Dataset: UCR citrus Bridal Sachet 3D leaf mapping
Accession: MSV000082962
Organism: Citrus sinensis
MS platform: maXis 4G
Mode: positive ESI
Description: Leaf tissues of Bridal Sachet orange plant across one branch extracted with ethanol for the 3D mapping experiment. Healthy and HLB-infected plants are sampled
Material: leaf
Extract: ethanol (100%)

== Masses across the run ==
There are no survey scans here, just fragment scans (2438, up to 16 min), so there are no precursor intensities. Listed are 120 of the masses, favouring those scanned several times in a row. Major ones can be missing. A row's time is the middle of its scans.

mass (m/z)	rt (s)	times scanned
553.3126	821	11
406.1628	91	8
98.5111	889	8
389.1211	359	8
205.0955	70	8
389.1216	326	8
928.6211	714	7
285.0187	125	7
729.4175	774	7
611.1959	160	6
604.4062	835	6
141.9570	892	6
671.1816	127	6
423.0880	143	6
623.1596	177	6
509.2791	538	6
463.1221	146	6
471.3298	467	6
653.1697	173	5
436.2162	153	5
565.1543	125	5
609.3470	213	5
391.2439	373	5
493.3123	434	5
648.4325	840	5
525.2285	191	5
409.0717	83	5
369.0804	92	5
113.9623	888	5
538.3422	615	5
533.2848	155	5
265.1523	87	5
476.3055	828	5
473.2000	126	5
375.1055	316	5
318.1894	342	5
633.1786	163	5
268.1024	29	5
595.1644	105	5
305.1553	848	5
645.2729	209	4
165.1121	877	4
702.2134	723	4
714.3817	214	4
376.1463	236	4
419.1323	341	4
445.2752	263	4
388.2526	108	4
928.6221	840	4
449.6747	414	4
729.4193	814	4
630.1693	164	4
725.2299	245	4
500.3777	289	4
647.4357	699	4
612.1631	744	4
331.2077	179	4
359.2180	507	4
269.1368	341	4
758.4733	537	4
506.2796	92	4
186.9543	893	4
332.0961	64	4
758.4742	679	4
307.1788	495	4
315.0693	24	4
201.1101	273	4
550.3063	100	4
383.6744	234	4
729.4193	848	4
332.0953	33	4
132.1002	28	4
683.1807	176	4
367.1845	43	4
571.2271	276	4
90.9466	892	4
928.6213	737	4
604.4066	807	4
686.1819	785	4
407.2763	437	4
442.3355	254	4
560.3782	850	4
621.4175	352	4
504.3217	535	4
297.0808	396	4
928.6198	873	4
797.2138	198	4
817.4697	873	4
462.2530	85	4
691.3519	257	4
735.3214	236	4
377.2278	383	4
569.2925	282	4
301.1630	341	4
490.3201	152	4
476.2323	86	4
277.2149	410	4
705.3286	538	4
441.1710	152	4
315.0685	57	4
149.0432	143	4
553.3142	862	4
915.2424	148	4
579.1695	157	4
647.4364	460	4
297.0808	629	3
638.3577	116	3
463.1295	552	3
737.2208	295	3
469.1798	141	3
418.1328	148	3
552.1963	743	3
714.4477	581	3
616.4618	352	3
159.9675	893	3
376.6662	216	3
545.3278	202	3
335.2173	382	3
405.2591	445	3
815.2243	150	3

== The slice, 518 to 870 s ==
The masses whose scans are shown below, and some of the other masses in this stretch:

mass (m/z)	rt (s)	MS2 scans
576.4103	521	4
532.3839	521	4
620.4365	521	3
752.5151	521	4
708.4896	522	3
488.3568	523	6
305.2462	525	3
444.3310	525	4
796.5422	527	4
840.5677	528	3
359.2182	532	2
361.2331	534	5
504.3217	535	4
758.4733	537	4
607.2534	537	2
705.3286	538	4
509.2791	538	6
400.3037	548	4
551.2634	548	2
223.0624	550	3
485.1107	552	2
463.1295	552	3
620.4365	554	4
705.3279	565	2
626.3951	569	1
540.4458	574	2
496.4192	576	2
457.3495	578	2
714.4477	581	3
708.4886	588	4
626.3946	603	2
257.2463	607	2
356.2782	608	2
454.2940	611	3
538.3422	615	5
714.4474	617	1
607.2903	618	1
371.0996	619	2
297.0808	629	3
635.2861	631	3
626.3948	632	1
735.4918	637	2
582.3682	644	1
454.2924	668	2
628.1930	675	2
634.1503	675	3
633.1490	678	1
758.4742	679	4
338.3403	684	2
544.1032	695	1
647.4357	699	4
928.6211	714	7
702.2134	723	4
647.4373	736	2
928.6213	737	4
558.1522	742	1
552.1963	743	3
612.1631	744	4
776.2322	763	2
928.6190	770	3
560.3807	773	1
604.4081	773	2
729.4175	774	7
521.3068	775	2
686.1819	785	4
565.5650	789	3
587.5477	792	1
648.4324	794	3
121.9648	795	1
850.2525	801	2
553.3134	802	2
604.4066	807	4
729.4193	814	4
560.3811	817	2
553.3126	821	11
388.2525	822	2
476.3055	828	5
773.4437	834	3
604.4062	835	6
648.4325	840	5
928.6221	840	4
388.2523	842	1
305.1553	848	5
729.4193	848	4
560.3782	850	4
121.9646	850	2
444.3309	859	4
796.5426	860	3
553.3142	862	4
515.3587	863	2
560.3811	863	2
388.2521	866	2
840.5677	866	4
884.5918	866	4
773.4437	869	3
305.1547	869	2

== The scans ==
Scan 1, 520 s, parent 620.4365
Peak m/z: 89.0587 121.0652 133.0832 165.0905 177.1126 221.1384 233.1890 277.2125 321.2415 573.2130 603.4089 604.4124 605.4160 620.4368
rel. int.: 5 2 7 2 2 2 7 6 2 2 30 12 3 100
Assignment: [M+NH4]+ of C32H58O10; best candidate, uncertain: Igepal CA, CC(C)(C)CC(C)(C)c1ccc(OCCOCCOCCOCCOCCOCCOCCOCCOCCO)cc1. (p = 0.56). Class: Benzene and substituted derivatives.
Chance of each structure for C32H58O10 [M+NH4]+: Igepal CA, CC(C)(C)CC(C)(C)c1ccc(OCCOCCOCCOCCOCCOCCOCCOCCOCCO)cc1 (56%) | CCCCCCCCc1ccc(OCCOCCOCCOCCOCCOCCOCCOCCOCCO)cc1 (13%) | something else (31%)
Annotated peaks: 620.4368: precursor | 603.4089: C32H59O10+ | 321.2415: C20H33O3+ | 277.2125: C18H29O2+ | 233.1890: C16H25O+ | 221.1384: C10H21O5+ | 165.0905: C10H13O2+ | 89.0587: C4H9O2+

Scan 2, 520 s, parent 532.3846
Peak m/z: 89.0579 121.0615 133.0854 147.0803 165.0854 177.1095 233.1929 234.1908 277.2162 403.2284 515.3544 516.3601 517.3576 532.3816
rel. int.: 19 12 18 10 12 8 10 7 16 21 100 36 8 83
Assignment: [M+NH4]+ of C28H50O8, probably CC(C)(C)CC(C)(C)c1ccc(OCCOCCOCCOCCOCCOCCOCCO)cc1. (p = 0.75). Class: Benzene and substituted derivatives.
Chance of each structure for C28H50O8 [M+NH4]+: CC(C)(C)CC(C)(C)c1ccc(OCCOCCOCCOCCOCCOCCOCCO)cc1 (75%) | CCCCCC(C)(C)c1ccc(OCCOCCOCCOCCOCCOCCOCCO)cc1 (4%) | something else (21%)
Annotated peaks: 532.3816: precursor | 515.3544: C28H51O8+ | 403.2284: C20H35O8+ (piece *c1ccc(OCCOCCOCCOCCOCCOCCOCCO)cc1) | 277.2162: C18H29O2+ (piece *CCOCCOc1ccc(C(C)(C)CC(C)(C)C)cc1) | 147.0803: C10H11O+

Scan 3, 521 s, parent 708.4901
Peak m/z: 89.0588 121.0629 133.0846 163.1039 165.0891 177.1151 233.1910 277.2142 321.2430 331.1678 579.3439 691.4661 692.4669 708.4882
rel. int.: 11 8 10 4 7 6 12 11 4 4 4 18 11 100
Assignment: Composition C36H70NO12+; not identified further. This scan alone may not settle the call. (p = 0.93).
Annotated peaks: 708.4882: precursor | 331.1678: C23H23O2+ | 321.2430: C23H31N+• | 277.2142: C18H29O2+ | 165.0891: C10H13O2+ | 133.0846: C6H13O3+ | 121.0629: C8H9O+ | 89.0588: C4H9O2+

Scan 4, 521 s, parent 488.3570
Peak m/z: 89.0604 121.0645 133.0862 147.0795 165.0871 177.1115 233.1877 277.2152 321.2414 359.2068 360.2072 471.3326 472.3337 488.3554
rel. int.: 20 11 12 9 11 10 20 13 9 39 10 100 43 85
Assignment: Composition C26H50NO7+; not identified further. This scan alone may not settle the call.

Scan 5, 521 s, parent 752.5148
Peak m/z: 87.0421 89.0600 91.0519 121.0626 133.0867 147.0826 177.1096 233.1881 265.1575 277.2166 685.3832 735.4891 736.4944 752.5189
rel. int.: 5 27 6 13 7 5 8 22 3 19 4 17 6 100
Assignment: Neutral losses: NH3 to 735.4891. Low-mass fragments fit 89.0600 C4H9O2+.

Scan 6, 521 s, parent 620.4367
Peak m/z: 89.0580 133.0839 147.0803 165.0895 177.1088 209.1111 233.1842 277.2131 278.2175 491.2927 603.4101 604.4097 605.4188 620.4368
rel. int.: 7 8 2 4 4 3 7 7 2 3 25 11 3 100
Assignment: [M+NH4]+ of C32H58O10; best candidate, uncertain: Igepal CA, CC(C)(C)CC(C)(C)c1ccc(OCCOCCOCCOCCOCCOCCOCCOCCOCCO)cc1. (p = 0.58). Class: Benzene and substituted derivatives.
Chance of each structure for C32H58O10 [M+NH4]+: Igepal CA, CC(C)(C)CC(C)(C)c1ccc(OCCOCCOCCOCCOCCOCCOCCOCCOCCO)cc1 (58%) | CCCCCCCCc1ccc(OCCOCCOCCOCCOCCOCCOCCOCCOCCO)cc1 (13%) | something else (29%)
Annotated peaks: 620.4368: precursor | 603.4101: C32H59O10+ | 277.2131: C18H29O2+ | 165.0895: C10H13O2+ | 147.0803: C10H11O+ | 133.0839: C6H13O3+ | 89.0580: C4H9O2+

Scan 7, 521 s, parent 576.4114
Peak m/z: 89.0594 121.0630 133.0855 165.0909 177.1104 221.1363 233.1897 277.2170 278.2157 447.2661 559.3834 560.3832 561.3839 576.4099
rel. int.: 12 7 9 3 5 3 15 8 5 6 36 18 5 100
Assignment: [M+NH4]+ of C30H54O9, probably Anapoe-X-114, CC(C)(C)CC(C)(C)c1ccc(OCCOCCOCCOCCOCCOCCOCCOCCO)cc1. (p = 0.71). Class: Benzene and substituted derivatives.
Chance of each structure for C30H54O9 [M+NH4]+: Anapoe-X-114, CC(C)(C)CC(C)(C)c1ccc(OCCOCCOCCOCCOCCOCCOCCOCCO)cc1 (71%) | CCCCCCCCc1ccc(OCCOCCOCCOCCOCCOCCOCCOCCO)cc1 (4%) | something else (25%)
Annotated peaks: 576.4099: precursor | 559.3834: C30H55O9+ | 233.1897: C16H25O+ (piece *CCOc1ccc(C(C)(C)CC(C)(C)C)cc1) | 221.1363: C10H21O5+ (piece *CCOCCOCCOCCOCCO) | 177.1104: C8H17O4+ (piece *CCOCCOCCOCCO) | 165.0909: C10H13O2+ | 133.0855: C6H13O3+ (piece *CCOCCOCCO) | 121.0630: C8H9O+ | 89.0594: C4H9O2+ (piece *CCOCCO)

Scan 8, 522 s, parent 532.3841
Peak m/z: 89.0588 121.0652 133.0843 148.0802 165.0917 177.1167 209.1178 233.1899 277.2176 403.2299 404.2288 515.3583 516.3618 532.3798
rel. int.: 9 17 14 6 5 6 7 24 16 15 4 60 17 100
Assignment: Composition C28H54NO8+; not identified further. This scan alone may not settle the call.

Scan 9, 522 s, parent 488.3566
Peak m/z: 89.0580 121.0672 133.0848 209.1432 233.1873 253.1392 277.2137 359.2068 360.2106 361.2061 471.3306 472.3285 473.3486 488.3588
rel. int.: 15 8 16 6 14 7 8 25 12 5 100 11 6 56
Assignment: Ion C26H50NO7+, likely [M+NH4]+ of C26H46O7; structure open. (p = 0.92). Class: Benzene and substituted derivatives. This scan alone may not settle the call.
Chance of each structure for C26H46O7 [M+NH4]+: CC(C)(C)CC(C)(C)c1ccc(OCCOCCOCCOCCOCCOCCO)cc1 (47%) | something else (53%)
Annotated peaks: 488.3588: precursor | 471.3306: C26H47O7+ | 233.1873: C16H25O+

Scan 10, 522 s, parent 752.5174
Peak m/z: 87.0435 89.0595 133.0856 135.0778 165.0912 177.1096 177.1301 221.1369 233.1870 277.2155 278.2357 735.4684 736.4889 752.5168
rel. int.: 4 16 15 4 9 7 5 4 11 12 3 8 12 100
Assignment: Low-mass fragments fit 133.0856 C6H13O3+, 89.0595 C4H9O2+, 87.0435 C4H7O2+.

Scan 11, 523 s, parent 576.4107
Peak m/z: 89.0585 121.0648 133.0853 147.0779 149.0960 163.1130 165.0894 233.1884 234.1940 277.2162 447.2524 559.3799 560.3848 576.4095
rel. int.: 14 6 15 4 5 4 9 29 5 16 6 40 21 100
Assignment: [M+NH4]+ of C30H54O9, probably Anapoe-X-114, CC(C)(C)CC(C)(C)c1ccc(OCCOCCOCCOCCOCCOCCOCCOCCO)cc1. (p = 0.72). Class: Benzene and substituted derivatives.
Chance of each structure for C30H54O9 [M+NH4]+: Anapoe-X-114, CC(C)(C)CC(C)(C)c1ccc(OCCOCCOCCOCCOCCOCCOCCOCCO)cc1 (72%) | CCCCCCCCc1ccc(OCCOCCOCCOCCOCCOCCOCCOCCO)cc1 (4%) | something else (24%)
Annotated peaks: 576.4095: precursor | 559.3799: C30H55O9+ | 447.2524: C22H39O9+ (piece *c1ccc(OCCOCCOCCOCCOCCOCCOCCOCCO)cc1) | 277.2162: C18H29O2+ (piece *CCOCCOc1ccc(C(C)(C)CC(C)(C)C)cc1) | 233.1884: C16H25O+ (piece *CCOc1ccc(C(C)(C)CC(C)(C)C)cc1) | 165.0894: C10H13O2+ | 149.0960: C10H13O+ | 133.0853: C6H13O3+ (piece *CCOCCOCCO) | 121.0648: C8H9O+ | 89.0585: C4H9O2+ (piece *CCOCCO)

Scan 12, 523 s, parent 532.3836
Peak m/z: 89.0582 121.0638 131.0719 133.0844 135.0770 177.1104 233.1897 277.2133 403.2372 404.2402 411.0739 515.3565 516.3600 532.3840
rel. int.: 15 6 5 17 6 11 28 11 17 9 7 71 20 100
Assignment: [M+NH4]+ of C28H50O8, probably CC(C)(C)CC(C)(C)c1ccc(OCCOCCOCCOCCOCCOCCOCCO)cc1. (p = 0.74). Class: Benzene and substituted derivatives.
Chance of each structure for C28H50O8 [M+NH4]+: CC(C)(C)CC(C)(C)c1ccc(OCCOCCOCCOCCOCCOCCOCCO)cc1 (74%) | CCCCCC(C)(C)c1ccc(OCCOCCOCCOCCOCCOCCOCCO)cc1 (4%) | something else (22%)
Annotated peaks: 532.3840: precursor | 515.3565: C28H51O8+ | 277.2133: C18H29O2+ (piece *CCOCCOc1ccc(C(C)(C)CC(C)(C)C)cc1) | 233.1897: C16H25O+ (piece *CCOc1ccc(C(C)(C)CC(C)(C)C)cc1) | 121.0638: C8H9O+

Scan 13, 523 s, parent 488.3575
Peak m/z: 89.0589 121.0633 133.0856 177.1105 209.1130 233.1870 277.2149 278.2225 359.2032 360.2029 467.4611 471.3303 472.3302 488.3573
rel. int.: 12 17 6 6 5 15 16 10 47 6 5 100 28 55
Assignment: Ion C26H50NO7+, likely [M+NH4]+ of C26H46O7; structure open. (p = 0.92). Class: Benzene and substituted derivatives. This scan alone may not settle the call.
Chance of each structure for C26H46O7 [M+NH4]+: CC(C)(C)CC(C)(C)c1ccc(OCCOCCOCCOCCOCCOCCO)cc1 (47%) | something else (53%)
Annotated peaks: 488.3573: precursor | 471.3303: C26H47O7+ | 359.2032: C18H31O7+ | 278.2225: C18H30O2+• | 233.1870: C16H25O+ | 121.0633: C8H9O+

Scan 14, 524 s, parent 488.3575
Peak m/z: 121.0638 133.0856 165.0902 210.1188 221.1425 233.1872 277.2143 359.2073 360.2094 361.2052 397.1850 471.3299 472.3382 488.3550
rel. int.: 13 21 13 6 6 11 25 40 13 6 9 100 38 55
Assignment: Tentative composition C27H46N5O3+. (p = 0.58).
Annotated peaks: 488.3550: precursor | 472.3382: C27H44N4O3+• | 471.3299: C27H43N4O3+ | 359.2073: C19H27N4O3+ | 277.2143: C18H29O2+ | 233.1872: C16H25O+ | 165.0902: C10H13O2+ | 121.0638: C8H9O+

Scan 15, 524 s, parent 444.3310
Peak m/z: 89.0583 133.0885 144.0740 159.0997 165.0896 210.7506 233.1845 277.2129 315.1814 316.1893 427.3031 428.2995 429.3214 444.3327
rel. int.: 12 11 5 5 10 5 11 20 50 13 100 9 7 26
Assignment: [M+NH4]+ of C24H42O6, probably CC(C)(C)CC(C)(C)c1ccc(OCCOCCOCCOCCOCCO)cc1. (p = 0.72). Class: Benzene and substituted derivatives. This scan alone may not settle the call.
Chance of each structure for C24H42O6 [M+NH4]+: CC(C)(C)CC(C)(C)c1ccc(OCCOCCOCCOCCOCCO)cc1 (72%) | something else (28%)
Annotated peaks: 444.3327: precursor | 428.2995: C23H42NO6+ | 427.3031: C24H43O6+ | 165.0896: C10H13O2+ | 159.0997: C8H15O3+

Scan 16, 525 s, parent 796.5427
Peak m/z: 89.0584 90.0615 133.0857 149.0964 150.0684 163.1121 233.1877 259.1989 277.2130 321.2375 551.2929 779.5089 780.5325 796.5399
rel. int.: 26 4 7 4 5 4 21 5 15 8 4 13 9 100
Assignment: Tentative composition C40H78NO14+. This scan alone may not settle the call. (p = 0.70).
Chance of each structure for C40H74O14 [M+NH4]+: CCCCCCCCc1ccc(OCCOCCOCCOCCOCCOCCOCCOCCOCCOCCOCCOCCOCCO)cc1 (9%) | Triton X-100.13, CC(C)(C)CC(C)(C)c1ccc(OCCOCCOCCOCCOCCOCCOCCOCCOCCOCCOCCOCCOCCO)cc1 (8%) | something else (83%)
Annotated peaks: 796.5399: precursor | 779.5089: C40H75O14+ | 551.2929: C25H45NO12+• | 321.2375: C20H33O3+ | 277.2130: C18H29O2+ | 233.1877: C16H25O+ | 133.0857: C6H13O3+ | 89.0584: C4H9O2+

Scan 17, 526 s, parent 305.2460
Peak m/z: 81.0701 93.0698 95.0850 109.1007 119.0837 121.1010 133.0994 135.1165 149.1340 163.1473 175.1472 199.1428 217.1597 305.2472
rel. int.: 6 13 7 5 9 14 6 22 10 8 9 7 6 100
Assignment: Composition C20H33O2+; not identified further. (p = 0.99).
Annotated peaks: 305.2472: precursor | 175.1472: C13H19+ | 163.1473: C12H19+ | 135.1165: C10H15+ | 133.0994: C10H13+ | 121.1010: C9H13+ | 119.0837: C9H11+ | 109.1007: C8H13+ | 95.0850: C7H11+ | 93.0698: C7H9+ | 81.0701: C6H9+

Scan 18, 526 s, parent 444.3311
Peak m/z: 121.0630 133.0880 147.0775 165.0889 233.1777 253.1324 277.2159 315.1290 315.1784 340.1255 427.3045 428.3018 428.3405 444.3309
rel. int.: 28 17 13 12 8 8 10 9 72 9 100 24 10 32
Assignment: [M+NH4]+ of C24H42O6, probably CC(C)(C)CC(C)(C)c1ccc(OCCOCCOCCOCCOCCO)cc1. (p = 0.72). Class: Benzene and substituted derivatives. This scan alone may not settle the call.
Chance of each structure for C24H42O6 [M+NH4]+: CC(C)(C)CC(C)(C)c1ccc(OCCOCCOCCOCCOCCO)cc1 (72%) | something else (28%)
Annotated peaks: 444.3309: precursor | 427.3045: C24H43O6+ | 315.1784: C16H27O6+ (piece *c1ccc(OCCOCCOCCOCCOCCO)cc1) | 165.0889: C10H13O2+ | 121.0630: C8H9O+

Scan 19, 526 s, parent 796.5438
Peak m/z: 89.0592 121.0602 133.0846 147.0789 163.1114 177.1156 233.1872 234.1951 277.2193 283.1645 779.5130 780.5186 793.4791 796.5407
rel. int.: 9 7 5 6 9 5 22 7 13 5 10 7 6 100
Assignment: Tentative composition C40H78NO14+. This scan alone may not settle the call. (p = 0.68).
Chance of each structure for C40H74O14 [M+NH4]+: CCCCCCCCc1ccc(OCCOCCOCCOCCOCCOCCOCCOCCOCCOCCOCCOCCOCCO)cc1 (9%) | Triton X-100.13, CC(C)(C)CC(C)(C)c1ccc(OCCOCCOCCOCCOCCOCCOCCOCCOCCOCCOCCOCCOCCO)cc1 (8%) | something else (83%)
Annotated peaks: 796.5407: precursor | 779.5130: C40H75O14+ | 234.1951: C16H26O+• | 233.1872: C16H25O+ | 163.1114: C11H15O+ | 147.0789: C10H11O+ | 133.0846: C6H13O3+ | 89.0592: C4H9O2+

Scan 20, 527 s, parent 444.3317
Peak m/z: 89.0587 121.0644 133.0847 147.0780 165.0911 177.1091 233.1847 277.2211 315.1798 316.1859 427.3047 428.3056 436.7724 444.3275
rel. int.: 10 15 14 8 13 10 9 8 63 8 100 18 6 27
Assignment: [M+NH4]+ of C24H42O6, probably CC(C)(C)CC(C)(C)c1ccc(OCCOCCOCCOCCOCCO)cc1. (p = 0.73). Class: Benzene and substituted derivatives.
Chance of each structure for C24H42O6 [M+NH4]+: CC(C)(C)CC(C)(C)c1ccc(OCCOCCOCCOCCOCCO)cc1 (73%) | CCCCCC(C)(C)c1ccc(OCCOCCOCCOCCOCCO)cc1 (5%) | something else (22%)
Annotated peaks: 444.3275: precursor | 427.3047: C24H43O6+ | 315.1798: C16H27O6+ (piece *c1ccc(OCCOCCOCCOCCOCCO)cc1) | 121.0644: C8H9O+

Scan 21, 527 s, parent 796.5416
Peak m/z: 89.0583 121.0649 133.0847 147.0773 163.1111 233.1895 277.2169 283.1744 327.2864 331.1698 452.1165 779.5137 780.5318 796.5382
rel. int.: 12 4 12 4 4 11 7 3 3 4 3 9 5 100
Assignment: Tentative composition C40H78NO14+. This scan alone may not settle the call. (p = 0.69).
Chance of each structure for C40H74O14 [M+NH4]+: CCCCCCCCc1ccc(OCCOCCOCCOCCOCCOCCOCCOCCOCCOCCOCCOCCOCCO)cc1 (9%) | Triton X-100.13, CC(C)(C)CC(C)(C)c1ccc(OCCOCCOCCOCCOCCOCCOCCOCCOCCOCCOCCOCCOCCO)cc1 (8%) | something else (83%)
Annotated peaks: 796.5382: precursor | 779.5137: C40H75O14+ | 327.2864: C20H39O3+ | 283.1744: C12H27O7+ | 233.1895: C16H25O+ | 163.1111: C11H15O+ | 133.0847: C6H13O3+ | 121.0649: C8H9O+ | 89.0583: C4H9O2+

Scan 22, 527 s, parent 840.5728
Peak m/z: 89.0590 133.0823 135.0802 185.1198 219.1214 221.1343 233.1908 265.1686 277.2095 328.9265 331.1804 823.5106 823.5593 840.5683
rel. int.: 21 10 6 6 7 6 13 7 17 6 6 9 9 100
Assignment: Low-mass fragments fit 135.0802 C9H11O+, 89.0590 C4H9O2+.

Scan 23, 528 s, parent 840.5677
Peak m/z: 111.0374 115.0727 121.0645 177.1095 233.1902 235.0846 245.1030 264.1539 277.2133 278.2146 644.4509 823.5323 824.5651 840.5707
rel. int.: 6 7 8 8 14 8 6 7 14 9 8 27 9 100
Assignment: Low-mass fragments fit 121.0645 C8H9O+.

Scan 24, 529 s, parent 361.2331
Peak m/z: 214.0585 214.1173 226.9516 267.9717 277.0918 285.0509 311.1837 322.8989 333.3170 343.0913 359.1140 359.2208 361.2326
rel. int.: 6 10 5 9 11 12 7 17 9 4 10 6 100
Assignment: Tentative composition C22H33O4+. This scan alone may not settle the call.

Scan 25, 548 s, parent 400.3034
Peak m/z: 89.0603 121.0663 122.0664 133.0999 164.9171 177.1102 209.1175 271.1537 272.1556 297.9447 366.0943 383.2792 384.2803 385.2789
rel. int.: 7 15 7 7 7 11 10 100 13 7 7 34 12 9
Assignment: Ion C22H42NO5+, likely [M+NH4]+ of C22H38O5; structure open. (p = 0.92).
Chance of each structure for C22H38O5 [M+NH4]+: Triton X-45(n=4), CC(C)(C)CC(C)(C)c1ccc(OCCOCCOCCOCCO)cc1 (52%) | CCCCCC(C)(C)c1ccc(OCCOCCOCCOCCO)cc1 (3%) | something else (45%)
Annotated peaks: 383.2792: C22H39O5+ | 271.1537: C14H23O5+ | 133.0999: C10H13+

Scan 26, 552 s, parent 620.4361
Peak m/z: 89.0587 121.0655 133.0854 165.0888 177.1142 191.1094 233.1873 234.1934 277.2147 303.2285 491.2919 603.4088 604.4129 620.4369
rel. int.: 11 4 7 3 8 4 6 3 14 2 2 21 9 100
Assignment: Composition C32H62NO10+; not identified further. (p = 0.99). Class: Benzene and substituted derivatives.
Annotated peaks: 620.4369: precursor | 603.4088: C32H59O10+ | 303.2285: C20H31O2+ | 277.2147: C18H29O2+ | 233.1873: C16H25O+ | 177.1142: C11H15NO+• | 165.0888: C10H13O2+ | 133.0854: C6H13O3+ | 89.0587: C4H9O2+

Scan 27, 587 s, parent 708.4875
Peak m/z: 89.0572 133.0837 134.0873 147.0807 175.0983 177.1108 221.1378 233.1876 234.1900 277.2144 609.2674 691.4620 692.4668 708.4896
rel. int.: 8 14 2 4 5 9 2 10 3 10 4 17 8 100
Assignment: Composition C36H70NO12+; not identified further. (p = 0.98).
Annotated peaks: 708.4896: precursor | 691.4620: C36H67O12+ | 277.2144: C18H29O2+ | 233.1876: C16H25O+ | 221.1378: C10H21O5+ | 177.1108: C8H17O4+ | 175.0983: C11H13NO+• | 133.0837: C6H13O3+

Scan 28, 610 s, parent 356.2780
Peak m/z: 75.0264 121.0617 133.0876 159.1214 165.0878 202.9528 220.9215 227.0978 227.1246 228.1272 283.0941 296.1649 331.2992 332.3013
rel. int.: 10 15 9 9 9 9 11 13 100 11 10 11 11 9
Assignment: Composition C20H38NO4+; not identified further. (p = 0.93).
Annotated peaks: 227.1246: C12H19O4+

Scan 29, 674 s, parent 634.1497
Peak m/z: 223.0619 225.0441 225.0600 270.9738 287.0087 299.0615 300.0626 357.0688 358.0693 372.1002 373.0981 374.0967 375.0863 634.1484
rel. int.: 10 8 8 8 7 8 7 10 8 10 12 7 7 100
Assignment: Formula candidates: C25H33NO16P+, score 0.09.

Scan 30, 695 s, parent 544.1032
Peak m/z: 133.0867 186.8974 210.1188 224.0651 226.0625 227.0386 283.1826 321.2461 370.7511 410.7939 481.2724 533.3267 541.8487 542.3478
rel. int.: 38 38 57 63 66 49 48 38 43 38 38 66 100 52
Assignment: Not annotated.

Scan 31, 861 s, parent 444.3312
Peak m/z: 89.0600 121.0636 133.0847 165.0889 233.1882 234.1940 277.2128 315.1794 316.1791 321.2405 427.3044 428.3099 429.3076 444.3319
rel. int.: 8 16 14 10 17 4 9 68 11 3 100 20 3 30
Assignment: [M+NH4]+ of C24H42O6, probably CC(C)(C)CC(C)(C)c1ccc(OCCOCCOCCOCCOCCO)cc1. (p = 0.75). Class: Benzene and substituted derivatives.
Chance of each structure for C24H42O6 [M+NH4]+: CC(C)(C)CC(C)(C)c1ccc(OCCOCCOCCOCCOCCO)cc1 (75%) | CCCCCC(C)(C)c1ccc(OCCOCCOCCOCCOCCO)cc1 (5%) | something else (20%)
Annotated peaks: 444.3319: precursor | 427.3044: C24H43O6+ | 315.1794: C16H27O6+ (piece *c1ccc(OCCOCCOCCOCCOCCO)cc1) | 233.1882: C16H25O+ (piece *CCOc1ccc(C(C)(C)CC(C)(C)C)cc1) | 165.0889: C10H13O2+ | 121.0636: C8H9O+

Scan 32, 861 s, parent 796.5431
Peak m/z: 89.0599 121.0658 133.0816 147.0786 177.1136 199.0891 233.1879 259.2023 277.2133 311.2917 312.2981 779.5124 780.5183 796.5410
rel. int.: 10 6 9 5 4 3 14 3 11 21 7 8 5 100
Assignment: [M+NH4]+ of C40H74O14; best candidate, uncertain: Triton X-100.13, CC(C)(C)CC(C)(C)c1ccc(OCCOCCOCCOCCOCCOCCOCCOCCOCCOCCOCCOCCOCCO)cc1. (p = 0.69).
Chance of each structure for C40H74O14 [M+NH4]+: Triton X-100.13, CC(C)(C)CC(C)(C)c1ccc(OCCOCCOCCOCCOCCOCCOCCOCCOCCOCCOCCOCCOCCO)cc1 (69%) | something else (31%)
Annotated peaks: 779.5124: C40H75O14+ | 311.2917: C20H39O2+ | 277.2133: C18H29O2+ | 259.2023: C18H27O+ | 233.1879: C16H25O+ | 177.1136: C11H15NO+• | 147.0786: C10H11O+ | 89.0599: C4H9O2+

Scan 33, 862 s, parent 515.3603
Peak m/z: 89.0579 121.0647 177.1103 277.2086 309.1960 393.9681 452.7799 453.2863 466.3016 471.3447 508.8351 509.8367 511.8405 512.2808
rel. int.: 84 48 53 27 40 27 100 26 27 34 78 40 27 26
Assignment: Tentative composition C28H51O8+. This scan alone may not settle the call. Some main peaks are unassigned, so the spectrum may be mixed.

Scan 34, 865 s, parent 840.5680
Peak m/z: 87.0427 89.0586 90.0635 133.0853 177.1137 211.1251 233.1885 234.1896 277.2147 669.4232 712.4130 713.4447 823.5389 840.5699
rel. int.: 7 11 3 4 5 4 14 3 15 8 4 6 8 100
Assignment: Neutral losses: NH3 to 823.5389. Low-mass fragments fit 89.0586 C4H9O2+, 87.0427 C4H7O2+.

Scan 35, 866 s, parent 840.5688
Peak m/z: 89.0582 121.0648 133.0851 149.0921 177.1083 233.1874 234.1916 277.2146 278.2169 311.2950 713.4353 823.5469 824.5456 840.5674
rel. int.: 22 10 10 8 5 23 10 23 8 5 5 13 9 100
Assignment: Ion C42H82NO15+, likely [M+NH4]+ of C42H78O15; structure open. This scan alone may not settle the call. (p = 0.87).
Chance of each structure for C42H78O15 [M+NH4]+: Triton X-100.14, CC(C)(C)CC(C)(C)c1ccc(OCCOCCOCCOCCOCCOCCOCCOCCOCCOCCOCCOCCOCCOCCO)cc1 (30%) | CCCCCCCCc1ccc(OCCOCCOCCOCCOCCOCCOCCOCCOCCOCCOCCOCCOCCOCCO)cc1 (9%) | something else (61%)
Annotated peaks: 840.5674: precursor | 277.2146: C18H29O2+ | 233.1874: C16H25O+ | 133.0851: C6H13O3+ | 121.0648: C8H9O+ | 89.0582: C4H9O2+

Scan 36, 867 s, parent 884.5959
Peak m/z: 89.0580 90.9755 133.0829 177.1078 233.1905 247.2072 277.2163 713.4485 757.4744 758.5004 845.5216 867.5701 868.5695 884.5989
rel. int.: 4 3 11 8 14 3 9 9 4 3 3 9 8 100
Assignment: Neutral losses: NH3 to 867.5701. Low-mass fragments fit 89.0580 C4H9O2+.

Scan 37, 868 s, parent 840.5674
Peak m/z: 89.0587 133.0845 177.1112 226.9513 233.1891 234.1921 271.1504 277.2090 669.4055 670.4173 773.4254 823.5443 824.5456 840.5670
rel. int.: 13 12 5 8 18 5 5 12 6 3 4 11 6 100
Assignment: Tentative composition C42H82NO15+. (p = 0.58).
Chance of each structure for C42H78O15 [M+NH4]+: CCCCCCCCc1ccc(OCCOCCOCCOCCOCCOCCOCCOCCOCCOCCOCCOCCOCCOCCO)cc1 (10%) | Triton X-100.14, CC(C)(C)CC(C)(C)c1ccc(OCCOCCOCCOCCOCCOCCOCCOCCOCCOCCOCCOCCOCCOCCO)cc1 (7%) | something else (83%)
Annotated peaks: 840.5670: precursor | 669.4055: C32H61O14+ | 271.1504: C14H23O5+ | 233.1891: C16H25O+ | 177.1112: C8H17O4+ | 133.0845: C6H13O3+ | 89.0587: C4H9O2+

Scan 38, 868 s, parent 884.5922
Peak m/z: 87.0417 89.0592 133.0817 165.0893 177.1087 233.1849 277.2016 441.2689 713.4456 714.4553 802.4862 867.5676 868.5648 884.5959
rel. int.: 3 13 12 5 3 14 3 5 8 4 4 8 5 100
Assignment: Neutral losses: NH3 to 867.5676. Low-mass fragments fit 89.0592 C4H9O2+.

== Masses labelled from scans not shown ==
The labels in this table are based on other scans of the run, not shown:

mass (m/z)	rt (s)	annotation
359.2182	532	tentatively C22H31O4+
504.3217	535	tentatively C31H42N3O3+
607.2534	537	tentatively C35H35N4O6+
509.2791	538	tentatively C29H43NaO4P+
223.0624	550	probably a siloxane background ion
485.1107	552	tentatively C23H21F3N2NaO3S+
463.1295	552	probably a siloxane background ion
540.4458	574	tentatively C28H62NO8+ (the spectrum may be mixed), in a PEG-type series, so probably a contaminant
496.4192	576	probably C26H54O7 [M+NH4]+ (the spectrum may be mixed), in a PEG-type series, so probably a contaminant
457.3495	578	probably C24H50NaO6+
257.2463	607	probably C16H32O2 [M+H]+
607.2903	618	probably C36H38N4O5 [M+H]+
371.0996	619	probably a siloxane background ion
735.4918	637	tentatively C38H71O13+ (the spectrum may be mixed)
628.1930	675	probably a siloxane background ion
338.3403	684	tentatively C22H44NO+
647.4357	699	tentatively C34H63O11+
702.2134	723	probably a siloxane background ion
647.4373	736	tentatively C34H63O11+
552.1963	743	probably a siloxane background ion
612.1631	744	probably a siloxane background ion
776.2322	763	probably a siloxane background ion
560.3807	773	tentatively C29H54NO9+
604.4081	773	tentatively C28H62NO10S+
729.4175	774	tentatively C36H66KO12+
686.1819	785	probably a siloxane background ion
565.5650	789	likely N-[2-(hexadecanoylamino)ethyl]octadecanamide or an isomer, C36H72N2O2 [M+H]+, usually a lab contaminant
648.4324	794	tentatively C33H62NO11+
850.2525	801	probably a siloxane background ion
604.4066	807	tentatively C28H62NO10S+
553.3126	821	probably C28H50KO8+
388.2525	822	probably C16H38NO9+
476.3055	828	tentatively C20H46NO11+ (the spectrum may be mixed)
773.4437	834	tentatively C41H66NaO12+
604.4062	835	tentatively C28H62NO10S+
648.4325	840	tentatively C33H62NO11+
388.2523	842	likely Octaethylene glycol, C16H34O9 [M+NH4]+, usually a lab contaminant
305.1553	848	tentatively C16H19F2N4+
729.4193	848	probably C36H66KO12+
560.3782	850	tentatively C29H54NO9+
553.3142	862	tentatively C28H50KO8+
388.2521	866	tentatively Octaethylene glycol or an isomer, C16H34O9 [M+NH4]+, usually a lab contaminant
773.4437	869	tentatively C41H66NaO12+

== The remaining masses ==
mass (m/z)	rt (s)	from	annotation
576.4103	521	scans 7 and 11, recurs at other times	likely Anapoe-X-114, C30H54O9 [M+NH4]+, usually a lab contaminant (perhaps background, or a peak's tail)
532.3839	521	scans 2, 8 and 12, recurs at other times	likely CC(C)(C)CC(C)(C)c1ccc(OCCOCCOCCOCCOCCOCCOCCO)cc1, C28H50O8 [M+NH4]+, usually a lab contaminant (perhaps background, or a peak's tail)
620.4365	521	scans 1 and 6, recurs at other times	tentatively Igepal CA, C32H58O10 [M+NH4]+, usually a lab contaminant (perhaps background, or a peak's tail)
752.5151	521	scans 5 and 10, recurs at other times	unknown (perhaps background, or a peak's tail)
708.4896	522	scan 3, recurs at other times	probably C36H70NO12+ (perhaps background, or a peak's tail)
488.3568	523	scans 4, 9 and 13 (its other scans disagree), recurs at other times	probably C26H46O7 [M+NH4]+ (perhaps background, or a peak's tail)
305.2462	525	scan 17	C20H33O2+
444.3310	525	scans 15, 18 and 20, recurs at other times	likely CC(C)(C)CC(C)(C)c1ccc(OCCOCCOCCOCCOCCO)cc1, C24H42O6 [M+NH4]+, usually a lab contaminant (perhaps background, or a peak's tail)
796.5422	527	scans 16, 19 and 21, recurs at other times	tentatively C40H78NO14+ (perhaps background, or a peak's tail)
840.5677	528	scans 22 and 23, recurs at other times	unknown (perhaps background, or a peak's tail)
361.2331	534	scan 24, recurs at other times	tentatively C22H33O4+ (perhaps background, or a peak's tail)
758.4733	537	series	likely an ethoxylated polymer, in a series with steps of C2H4O
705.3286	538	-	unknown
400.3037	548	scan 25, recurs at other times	probably C22H38O5 [M+NH4]+ (perhaps background, or a peak's tail)
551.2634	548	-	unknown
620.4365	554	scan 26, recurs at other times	C32H62NO10+ (perhaps background, or a peak's tail)
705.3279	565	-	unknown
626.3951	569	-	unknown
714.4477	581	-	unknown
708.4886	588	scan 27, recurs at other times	C36H70NO12+ (perhaps background, or a peak's tail)
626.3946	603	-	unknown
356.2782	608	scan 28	C20H38NO4+
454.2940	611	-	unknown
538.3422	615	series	likely an ethoxylated polymer, in a series with steps of C2H4O
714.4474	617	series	likely an ethoxylated polymer, in a series with steps of C2H4O
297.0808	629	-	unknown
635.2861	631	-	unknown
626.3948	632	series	likely an ethoxylated polymer, in a series with steps of C2H4O
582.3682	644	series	likely an ethoxylated polymer, in a series with steps of C2H4O
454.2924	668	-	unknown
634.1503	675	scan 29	unknown
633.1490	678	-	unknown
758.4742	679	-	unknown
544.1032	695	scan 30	unknown
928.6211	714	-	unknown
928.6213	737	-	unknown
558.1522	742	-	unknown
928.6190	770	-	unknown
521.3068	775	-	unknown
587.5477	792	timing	probably [M+Na]+ of the molecule that gives 565.5650 (likely N-[2-(hexadecanoylamino)ethyl]octadecanamide or an isomer), usually a lab contaminant
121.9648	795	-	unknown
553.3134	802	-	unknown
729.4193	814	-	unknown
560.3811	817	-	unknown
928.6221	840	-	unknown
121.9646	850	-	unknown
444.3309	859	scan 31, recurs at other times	likely CC(C)(C)CC(C)(C)c1ccc(OCCOCCOCCOCCOCCO)cc1, C24H42O6 [M+NH4]+, usually a lab contaminant (perhaps background, or a peak's tail)
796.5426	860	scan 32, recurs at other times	tentatively Triton X-100.13, C40H74O14 [M+NH4]+, usually a lab contaminant (perhaps background, or a peak's tail)
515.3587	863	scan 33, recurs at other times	tentatively C28H51O8+ (the spectrum may be mixed) (perhaps background, or a peak's tail)
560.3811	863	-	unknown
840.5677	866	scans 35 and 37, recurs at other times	probably C42H78O15 [M+NH4]+ (perhaps background, or a peak's tail)
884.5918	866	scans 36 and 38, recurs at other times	unknown (perhaps background, or a peak's tail)
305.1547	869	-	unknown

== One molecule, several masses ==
- At 789 s, 2 masses probably come from one molecule, likely N-[2-(hexadecanoylamino)ethyl]octadecanamide or an isomer (C36H72N2O2), usually a lab contaminant: 565.5650 [M+H]+ and 587.5477 [M+Na]+.